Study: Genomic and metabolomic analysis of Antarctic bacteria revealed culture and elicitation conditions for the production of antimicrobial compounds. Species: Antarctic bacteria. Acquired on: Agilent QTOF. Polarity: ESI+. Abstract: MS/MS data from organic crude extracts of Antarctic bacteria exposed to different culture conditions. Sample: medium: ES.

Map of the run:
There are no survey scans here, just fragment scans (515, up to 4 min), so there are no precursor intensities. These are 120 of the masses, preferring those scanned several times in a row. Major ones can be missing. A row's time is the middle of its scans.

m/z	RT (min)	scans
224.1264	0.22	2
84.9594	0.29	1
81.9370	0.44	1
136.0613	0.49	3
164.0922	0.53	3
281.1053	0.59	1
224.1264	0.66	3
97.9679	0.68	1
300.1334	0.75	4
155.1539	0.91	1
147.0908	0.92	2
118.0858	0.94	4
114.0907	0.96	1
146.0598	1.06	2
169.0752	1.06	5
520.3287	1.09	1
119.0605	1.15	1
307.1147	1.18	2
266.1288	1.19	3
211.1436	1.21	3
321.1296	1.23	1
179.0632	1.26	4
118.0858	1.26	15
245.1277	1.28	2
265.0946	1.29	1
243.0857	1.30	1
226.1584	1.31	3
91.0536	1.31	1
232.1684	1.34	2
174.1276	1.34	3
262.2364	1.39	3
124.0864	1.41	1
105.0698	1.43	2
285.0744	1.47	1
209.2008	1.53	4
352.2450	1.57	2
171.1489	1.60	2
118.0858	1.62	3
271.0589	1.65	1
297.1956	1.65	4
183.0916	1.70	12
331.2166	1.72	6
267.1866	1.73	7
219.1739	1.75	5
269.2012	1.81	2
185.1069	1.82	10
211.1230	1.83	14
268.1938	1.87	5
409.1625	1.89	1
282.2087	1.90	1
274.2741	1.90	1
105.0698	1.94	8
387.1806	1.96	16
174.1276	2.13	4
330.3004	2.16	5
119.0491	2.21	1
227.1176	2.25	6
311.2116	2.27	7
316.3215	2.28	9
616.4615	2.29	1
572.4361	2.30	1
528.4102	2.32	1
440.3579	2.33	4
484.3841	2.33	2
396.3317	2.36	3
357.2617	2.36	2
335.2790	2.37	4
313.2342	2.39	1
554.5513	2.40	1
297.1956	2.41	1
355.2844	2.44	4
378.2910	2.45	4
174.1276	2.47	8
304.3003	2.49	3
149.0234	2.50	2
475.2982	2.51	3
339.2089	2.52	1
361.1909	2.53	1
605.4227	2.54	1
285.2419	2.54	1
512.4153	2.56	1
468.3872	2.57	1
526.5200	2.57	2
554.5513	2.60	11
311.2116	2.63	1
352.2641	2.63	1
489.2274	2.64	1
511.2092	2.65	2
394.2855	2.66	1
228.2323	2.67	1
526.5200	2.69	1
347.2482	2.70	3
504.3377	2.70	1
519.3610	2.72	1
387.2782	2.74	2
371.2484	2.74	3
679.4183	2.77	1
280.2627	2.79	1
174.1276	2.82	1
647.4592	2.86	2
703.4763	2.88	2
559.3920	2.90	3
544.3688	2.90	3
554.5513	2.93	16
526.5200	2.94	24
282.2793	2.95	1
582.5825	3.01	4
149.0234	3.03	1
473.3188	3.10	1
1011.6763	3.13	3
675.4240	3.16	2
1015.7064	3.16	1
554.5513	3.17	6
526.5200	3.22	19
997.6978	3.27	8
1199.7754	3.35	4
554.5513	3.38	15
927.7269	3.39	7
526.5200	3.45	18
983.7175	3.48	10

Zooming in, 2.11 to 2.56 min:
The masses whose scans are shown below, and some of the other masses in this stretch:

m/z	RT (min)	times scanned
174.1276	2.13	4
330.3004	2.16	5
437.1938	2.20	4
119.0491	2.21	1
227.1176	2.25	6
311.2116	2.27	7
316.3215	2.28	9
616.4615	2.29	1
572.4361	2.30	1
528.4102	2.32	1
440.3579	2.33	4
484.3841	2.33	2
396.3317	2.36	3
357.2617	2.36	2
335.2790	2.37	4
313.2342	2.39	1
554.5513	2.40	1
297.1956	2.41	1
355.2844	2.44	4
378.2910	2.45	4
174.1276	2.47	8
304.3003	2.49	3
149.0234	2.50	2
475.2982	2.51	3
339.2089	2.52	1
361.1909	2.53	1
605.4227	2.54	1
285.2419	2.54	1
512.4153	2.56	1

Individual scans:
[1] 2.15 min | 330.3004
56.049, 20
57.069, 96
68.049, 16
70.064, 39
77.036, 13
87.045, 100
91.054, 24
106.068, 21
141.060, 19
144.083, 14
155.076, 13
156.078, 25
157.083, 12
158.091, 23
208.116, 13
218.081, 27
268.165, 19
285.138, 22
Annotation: Ion formula probably C19H40NO3+.
Peak formulas, by exact mass: 56.049 C3H6N+ | 57.069 C4H9+ | 68.049 C4H6N+ | 70.064 C4H8N+ | 87.045 C4H7O2+ | 91.054 C7H7+

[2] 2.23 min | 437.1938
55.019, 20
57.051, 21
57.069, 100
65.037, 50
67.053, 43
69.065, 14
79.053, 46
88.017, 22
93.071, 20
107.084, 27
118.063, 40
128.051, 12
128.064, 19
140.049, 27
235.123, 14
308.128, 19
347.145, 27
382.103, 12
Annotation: Ion formula probably C24H30NaO6+. This scan alone may not settle the call.
Peak formulas, by exact mass: 55.019 C3H3O+ | 57.069 C4H9+ | 93.071 C7H9+
Possible structures for C24H30O6 [M+Na]+ (probability): Eplerenone, COC(=O)C1CC2=CC(=O)CCC2(C)C23OC2CC2(C)C(CCC24CCC(=O)O4)C13 24% | none of these 76%

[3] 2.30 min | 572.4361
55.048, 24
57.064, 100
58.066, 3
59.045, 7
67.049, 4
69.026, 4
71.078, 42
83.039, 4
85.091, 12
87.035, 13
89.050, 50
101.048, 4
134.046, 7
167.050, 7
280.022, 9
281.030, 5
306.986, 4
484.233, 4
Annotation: The ion is C28H62NO10+. This scan alone may not settle the call. Much of the strong signal is not assigned to this ion.

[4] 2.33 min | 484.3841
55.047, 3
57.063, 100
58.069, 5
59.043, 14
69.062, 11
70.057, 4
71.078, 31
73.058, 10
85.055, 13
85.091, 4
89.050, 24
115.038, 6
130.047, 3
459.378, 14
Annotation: The ion is C24H54NO8+. This scan alone may not settle the call. Much of the strong signal is not assigned to this ion.

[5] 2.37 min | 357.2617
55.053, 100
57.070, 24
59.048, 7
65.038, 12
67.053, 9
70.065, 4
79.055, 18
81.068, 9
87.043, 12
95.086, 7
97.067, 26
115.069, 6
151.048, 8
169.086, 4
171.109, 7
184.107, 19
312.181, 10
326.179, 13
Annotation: Ion formula probably C20H37O5+.
Peak formulas, by exact mass: 55.053 C4H7+ | 57.070 C4H9+ | 59.048 C3H7O+ | 65.038 C5H5+ | 67.053 C5H7+ | 79.055 C6H7+ | 81.068 C6H9+ | 87.043 C4H7O2+ | 95.086 C7H11+ | 169.086 C9H13O3+

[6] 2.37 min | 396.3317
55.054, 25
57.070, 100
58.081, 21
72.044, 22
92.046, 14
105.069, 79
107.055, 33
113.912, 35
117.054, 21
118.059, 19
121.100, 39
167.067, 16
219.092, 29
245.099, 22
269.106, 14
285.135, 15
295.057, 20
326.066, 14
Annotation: Ion formula probably C20H46NO6+. This scan alone may not settle the call.
Peak formulas, by exact mass: 55.054 C4H7+ | 57.070 C4H9+ | 105.069 C8H9+ | 117.054 C5H9O3+ | 121.100 C9H13+

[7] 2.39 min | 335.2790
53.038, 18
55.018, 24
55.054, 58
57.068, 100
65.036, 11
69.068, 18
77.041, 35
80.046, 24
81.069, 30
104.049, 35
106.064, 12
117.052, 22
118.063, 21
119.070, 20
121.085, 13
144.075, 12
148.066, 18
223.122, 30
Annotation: The ion is C18H39O5+. This scan alone may not settle the call. Much of the strong signal is not assigned to this ion.

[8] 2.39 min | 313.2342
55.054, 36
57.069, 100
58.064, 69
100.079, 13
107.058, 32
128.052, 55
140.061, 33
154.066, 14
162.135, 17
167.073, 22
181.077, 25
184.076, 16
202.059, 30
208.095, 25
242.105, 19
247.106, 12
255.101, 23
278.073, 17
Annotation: Low-mass fragments fit 58.064 C3H8N+, 57.069 C4H9+, 55.054 C4H7+.

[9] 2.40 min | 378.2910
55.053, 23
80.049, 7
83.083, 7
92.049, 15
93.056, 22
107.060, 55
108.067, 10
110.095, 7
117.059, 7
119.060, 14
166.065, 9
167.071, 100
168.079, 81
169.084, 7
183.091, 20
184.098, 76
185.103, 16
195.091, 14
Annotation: Low-mass fragments fit 92.049 C6H6N+, 80.049 C5H6N+, 55.053 C4H7+.

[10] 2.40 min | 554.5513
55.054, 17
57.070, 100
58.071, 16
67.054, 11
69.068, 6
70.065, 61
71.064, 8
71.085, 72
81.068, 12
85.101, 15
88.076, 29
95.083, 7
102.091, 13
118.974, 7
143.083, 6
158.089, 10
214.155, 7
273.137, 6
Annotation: Ion formula probably C35H72NO3+.
Peak formulas, by exact mass: 55.054 C4H7+ | 57.070 C4H9+ | 67.054 C5H7+ | 69.068 C5H9+ | 71.085 C5H11+ | 81.068 C6H9+ | 85.101 C6H13+

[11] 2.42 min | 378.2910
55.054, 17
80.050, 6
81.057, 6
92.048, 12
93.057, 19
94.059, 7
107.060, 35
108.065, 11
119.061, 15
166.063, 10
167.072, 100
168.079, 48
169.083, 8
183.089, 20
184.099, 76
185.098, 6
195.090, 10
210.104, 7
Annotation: Low-mass fragments fit 80.050 C5H6N+, 55.054 C4H7+.

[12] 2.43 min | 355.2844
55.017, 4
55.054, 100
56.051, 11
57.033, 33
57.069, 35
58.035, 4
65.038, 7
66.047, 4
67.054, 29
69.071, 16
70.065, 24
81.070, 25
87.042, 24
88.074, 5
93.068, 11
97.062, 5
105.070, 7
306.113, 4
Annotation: Low-mass fragments fit 105.070 C8H9+, 87.042 C4H7O2+, 81.070 C6H9+, 70.065 C4H8N+, 69.071 C5H9+, 65.038 C5H5+, 57.069 C4H9+, 57.033 C3H5O+, 56.051 C3H6N+, 55.054 C4H7+. Possible markers: 70.065 (proline immonium).

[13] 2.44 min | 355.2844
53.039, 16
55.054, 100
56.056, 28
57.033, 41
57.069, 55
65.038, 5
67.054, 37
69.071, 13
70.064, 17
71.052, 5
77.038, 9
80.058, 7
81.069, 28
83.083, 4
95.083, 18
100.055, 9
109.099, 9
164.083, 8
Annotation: Low-mass fragments fit 70.064 C4H8N+, 69.071 C5H9+, 67.054 C5H7+, 57.069 C4H9+, 57.033 C3H5O+, 55.054 C4H7+, 53.039 C4H5+. Possible markers: 70.064 (proline immonium).

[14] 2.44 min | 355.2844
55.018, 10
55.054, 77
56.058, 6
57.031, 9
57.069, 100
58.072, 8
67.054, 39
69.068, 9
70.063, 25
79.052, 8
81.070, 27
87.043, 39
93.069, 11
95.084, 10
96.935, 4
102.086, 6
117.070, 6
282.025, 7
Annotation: Low-mass fragments fit 117.070 C9H9+, 87.043 C4H7O2+, 81.070 C6H9+, 57.069 C4H9+, 55.054 C4H7+, 55.018 C3H3O+.

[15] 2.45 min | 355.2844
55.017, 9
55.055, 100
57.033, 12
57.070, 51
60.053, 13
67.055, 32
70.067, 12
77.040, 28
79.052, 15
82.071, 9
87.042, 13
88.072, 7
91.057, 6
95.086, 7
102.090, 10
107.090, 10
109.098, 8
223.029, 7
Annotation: Low-mass fragments fit 95.086 C7H11+, 67.055 C5H7+, 57.070 C4H9+, 57.033 C3H5O+, 55.055 C4H7+, 55.017 C3H3O+. Tentative formulas, best first: C22H35N4+, score 0.11.

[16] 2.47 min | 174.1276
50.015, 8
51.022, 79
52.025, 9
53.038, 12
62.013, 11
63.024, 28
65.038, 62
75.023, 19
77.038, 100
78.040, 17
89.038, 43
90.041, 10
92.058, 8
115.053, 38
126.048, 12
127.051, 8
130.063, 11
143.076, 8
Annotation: Tentatively 2,2,4-Trimethyl-1,2-dihydroquinoline, CC1=CC(C)(C)Nc2ccccc21 (C12H15N, [M+H]+).
Peak formulas, by exact mass: 51.022 C4H3+ | 53.038 C4H5+ | 63.024 C5H3+ | 65.038 C5H5+ | 77.038 C6H5+ | 89.038 C7H5+ | 115.053 C9H7+ | 130.063 C9H8N+
Possible structures for C12H15N [M+H]+ (probability): 2,2,4-Trimethyl-1,2-dihydroquinoline, CC1=CC(C)(C)Nc2ccccc21 55% | none of these 45%

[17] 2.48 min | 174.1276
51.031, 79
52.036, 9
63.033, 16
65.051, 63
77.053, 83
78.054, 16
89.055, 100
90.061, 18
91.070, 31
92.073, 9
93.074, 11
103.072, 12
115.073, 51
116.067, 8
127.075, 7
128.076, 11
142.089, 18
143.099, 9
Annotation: The ion is C12H16N+. This scan alone may not settle the call. Much of the strong signal is not assigned to this ion.

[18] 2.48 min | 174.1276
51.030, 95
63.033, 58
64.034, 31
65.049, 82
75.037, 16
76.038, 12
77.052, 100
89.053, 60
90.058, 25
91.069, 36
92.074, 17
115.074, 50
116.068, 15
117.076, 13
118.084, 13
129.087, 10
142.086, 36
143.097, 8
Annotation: The ion is C12H16N+. This scan alone may not settle the call. Much of the strong signal is not assigned to this ion.

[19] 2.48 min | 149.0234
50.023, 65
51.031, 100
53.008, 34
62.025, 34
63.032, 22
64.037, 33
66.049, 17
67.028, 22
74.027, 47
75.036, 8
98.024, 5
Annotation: Ion formula probably C8H5O3+. Much of the strong signal is not assigned to this ion.

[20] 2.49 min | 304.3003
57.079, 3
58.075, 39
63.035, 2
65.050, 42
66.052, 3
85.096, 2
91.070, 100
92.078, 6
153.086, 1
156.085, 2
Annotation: The ion is C21H38N+. Much of the strong signal is not assigned to this ion.

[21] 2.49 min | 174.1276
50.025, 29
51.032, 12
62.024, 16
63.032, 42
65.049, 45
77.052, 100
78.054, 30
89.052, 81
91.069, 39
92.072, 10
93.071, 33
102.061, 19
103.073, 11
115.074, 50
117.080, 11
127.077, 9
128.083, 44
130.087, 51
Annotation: The ion is C12H16N+. This scan alone may not settle the call. Much of the strong signal is not assigned to this ion.

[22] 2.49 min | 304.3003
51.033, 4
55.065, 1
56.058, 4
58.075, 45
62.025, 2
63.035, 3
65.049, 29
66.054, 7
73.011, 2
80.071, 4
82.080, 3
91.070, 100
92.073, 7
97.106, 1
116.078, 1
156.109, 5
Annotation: The ion is C21H38N+. Much of the strong signal is not assigned to this ion.

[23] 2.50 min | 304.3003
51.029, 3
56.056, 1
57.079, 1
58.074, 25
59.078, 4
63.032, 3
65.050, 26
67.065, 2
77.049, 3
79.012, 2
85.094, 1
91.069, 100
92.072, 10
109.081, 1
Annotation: The ion is C21H38N+. Much of the strong signal is not assigned to this ion.

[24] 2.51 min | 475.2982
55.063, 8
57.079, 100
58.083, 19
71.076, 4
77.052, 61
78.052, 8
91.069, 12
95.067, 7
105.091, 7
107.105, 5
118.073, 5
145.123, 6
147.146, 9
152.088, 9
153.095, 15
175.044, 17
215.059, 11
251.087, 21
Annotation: Low-mass fragments fit 145.123 C8H17O2+, 105.091 C5H13O2+.

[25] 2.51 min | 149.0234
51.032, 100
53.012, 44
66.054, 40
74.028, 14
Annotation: Ion formula probably C8H5O3+. This scan alone may not settle the call. Much of the strong signal is not assigned to this ion.

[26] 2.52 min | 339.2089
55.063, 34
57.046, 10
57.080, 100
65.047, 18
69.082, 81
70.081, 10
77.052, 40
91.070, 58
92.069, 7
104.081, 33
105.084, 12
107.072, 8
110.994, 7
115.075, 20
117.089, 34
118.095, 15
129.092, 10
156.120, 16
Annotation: Ion formula probably C21H27N2O2+. This scan alone may not settle the call. Much of the strong signal is not assigned to this ion.

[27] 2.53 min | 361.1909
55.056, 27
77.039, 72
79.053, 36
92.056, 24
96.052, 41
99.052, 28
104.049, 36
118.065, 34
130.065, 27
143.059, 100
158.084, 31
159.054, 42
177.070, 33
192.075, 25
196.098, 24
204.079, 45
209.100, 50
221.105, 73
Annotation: Ion formula probably C21H26N2NaO2+. Another ion of the same compound would help confirm this.
Peak formulas, by exact mass: 55.056 C4H7+ | 77.039 C6H5+ | 79.053 C6H7+ | 99.052 C2H8N2NaO+ | 104.049 C7H6N+ | 118.065 C8H8N+ | 130.065 C9H8N+ | 177.070 C14H9+

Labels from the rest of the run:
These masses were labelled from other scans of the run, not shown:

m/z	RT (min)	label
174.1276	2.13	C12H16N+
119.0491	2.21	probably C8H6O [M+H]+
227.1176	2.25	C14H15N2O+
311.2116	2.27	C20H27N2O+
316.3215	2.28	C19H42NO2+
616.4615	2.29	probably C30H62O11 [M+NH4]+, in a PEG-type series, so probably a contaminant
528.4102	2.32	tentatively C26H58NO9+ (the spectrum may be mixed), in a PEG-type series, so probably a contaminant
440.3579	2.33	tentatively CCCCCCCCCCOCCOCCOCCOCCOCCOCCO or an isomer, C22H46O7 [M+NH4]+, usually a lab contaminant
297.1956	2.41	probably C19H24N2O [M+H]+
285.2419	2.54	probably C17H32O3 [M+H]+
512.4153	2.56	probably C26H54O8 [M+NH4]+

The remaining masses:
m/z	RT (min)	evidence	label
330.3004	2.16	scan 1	tentatively C19H40NO3+
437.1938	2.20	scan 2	tentatively C24H30NaO6+
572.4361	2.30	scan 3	probably C28H62NO10+ (the spectrum may be mixed), in a PEG-type series, so probably a contaminant
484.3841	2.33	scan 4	probably C24H54NO8+ (the spectrum may be mixed), in a PEG-type series, so probably a contaminant
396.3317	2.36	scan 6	tentatively C20H46NO6+, in a PEG-type series, so probably a contaminant
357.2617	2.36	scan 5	tentatively C20H37O5+
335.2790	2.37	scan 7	probably C18H39O5+ (the spectrum may be mixed)
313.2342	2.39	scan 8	unknown
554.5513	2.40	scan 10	tentatively C35H72NO3+
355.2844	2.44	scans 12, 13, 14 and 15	unknown
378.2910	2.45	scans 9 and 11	unknown
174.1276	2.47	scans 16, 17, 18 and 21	tentatively 2,2,4-Trimethyl-1,2-dihydroquinoline, C12H15N [M+H]+, usually a lab contaminant
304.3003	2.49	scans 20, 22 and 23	probably C21H38N+ (the spectrum may be mixed)
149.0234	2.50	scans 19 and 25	tentatively C8H5O3+ (the spectrum may be mixed)
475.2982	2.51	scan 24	unknown
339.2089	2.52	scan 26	tentatively C21H27N2O2+ (the spectrum may be mixed)
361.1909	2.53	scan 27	tentatively C21H26N2NaO2+
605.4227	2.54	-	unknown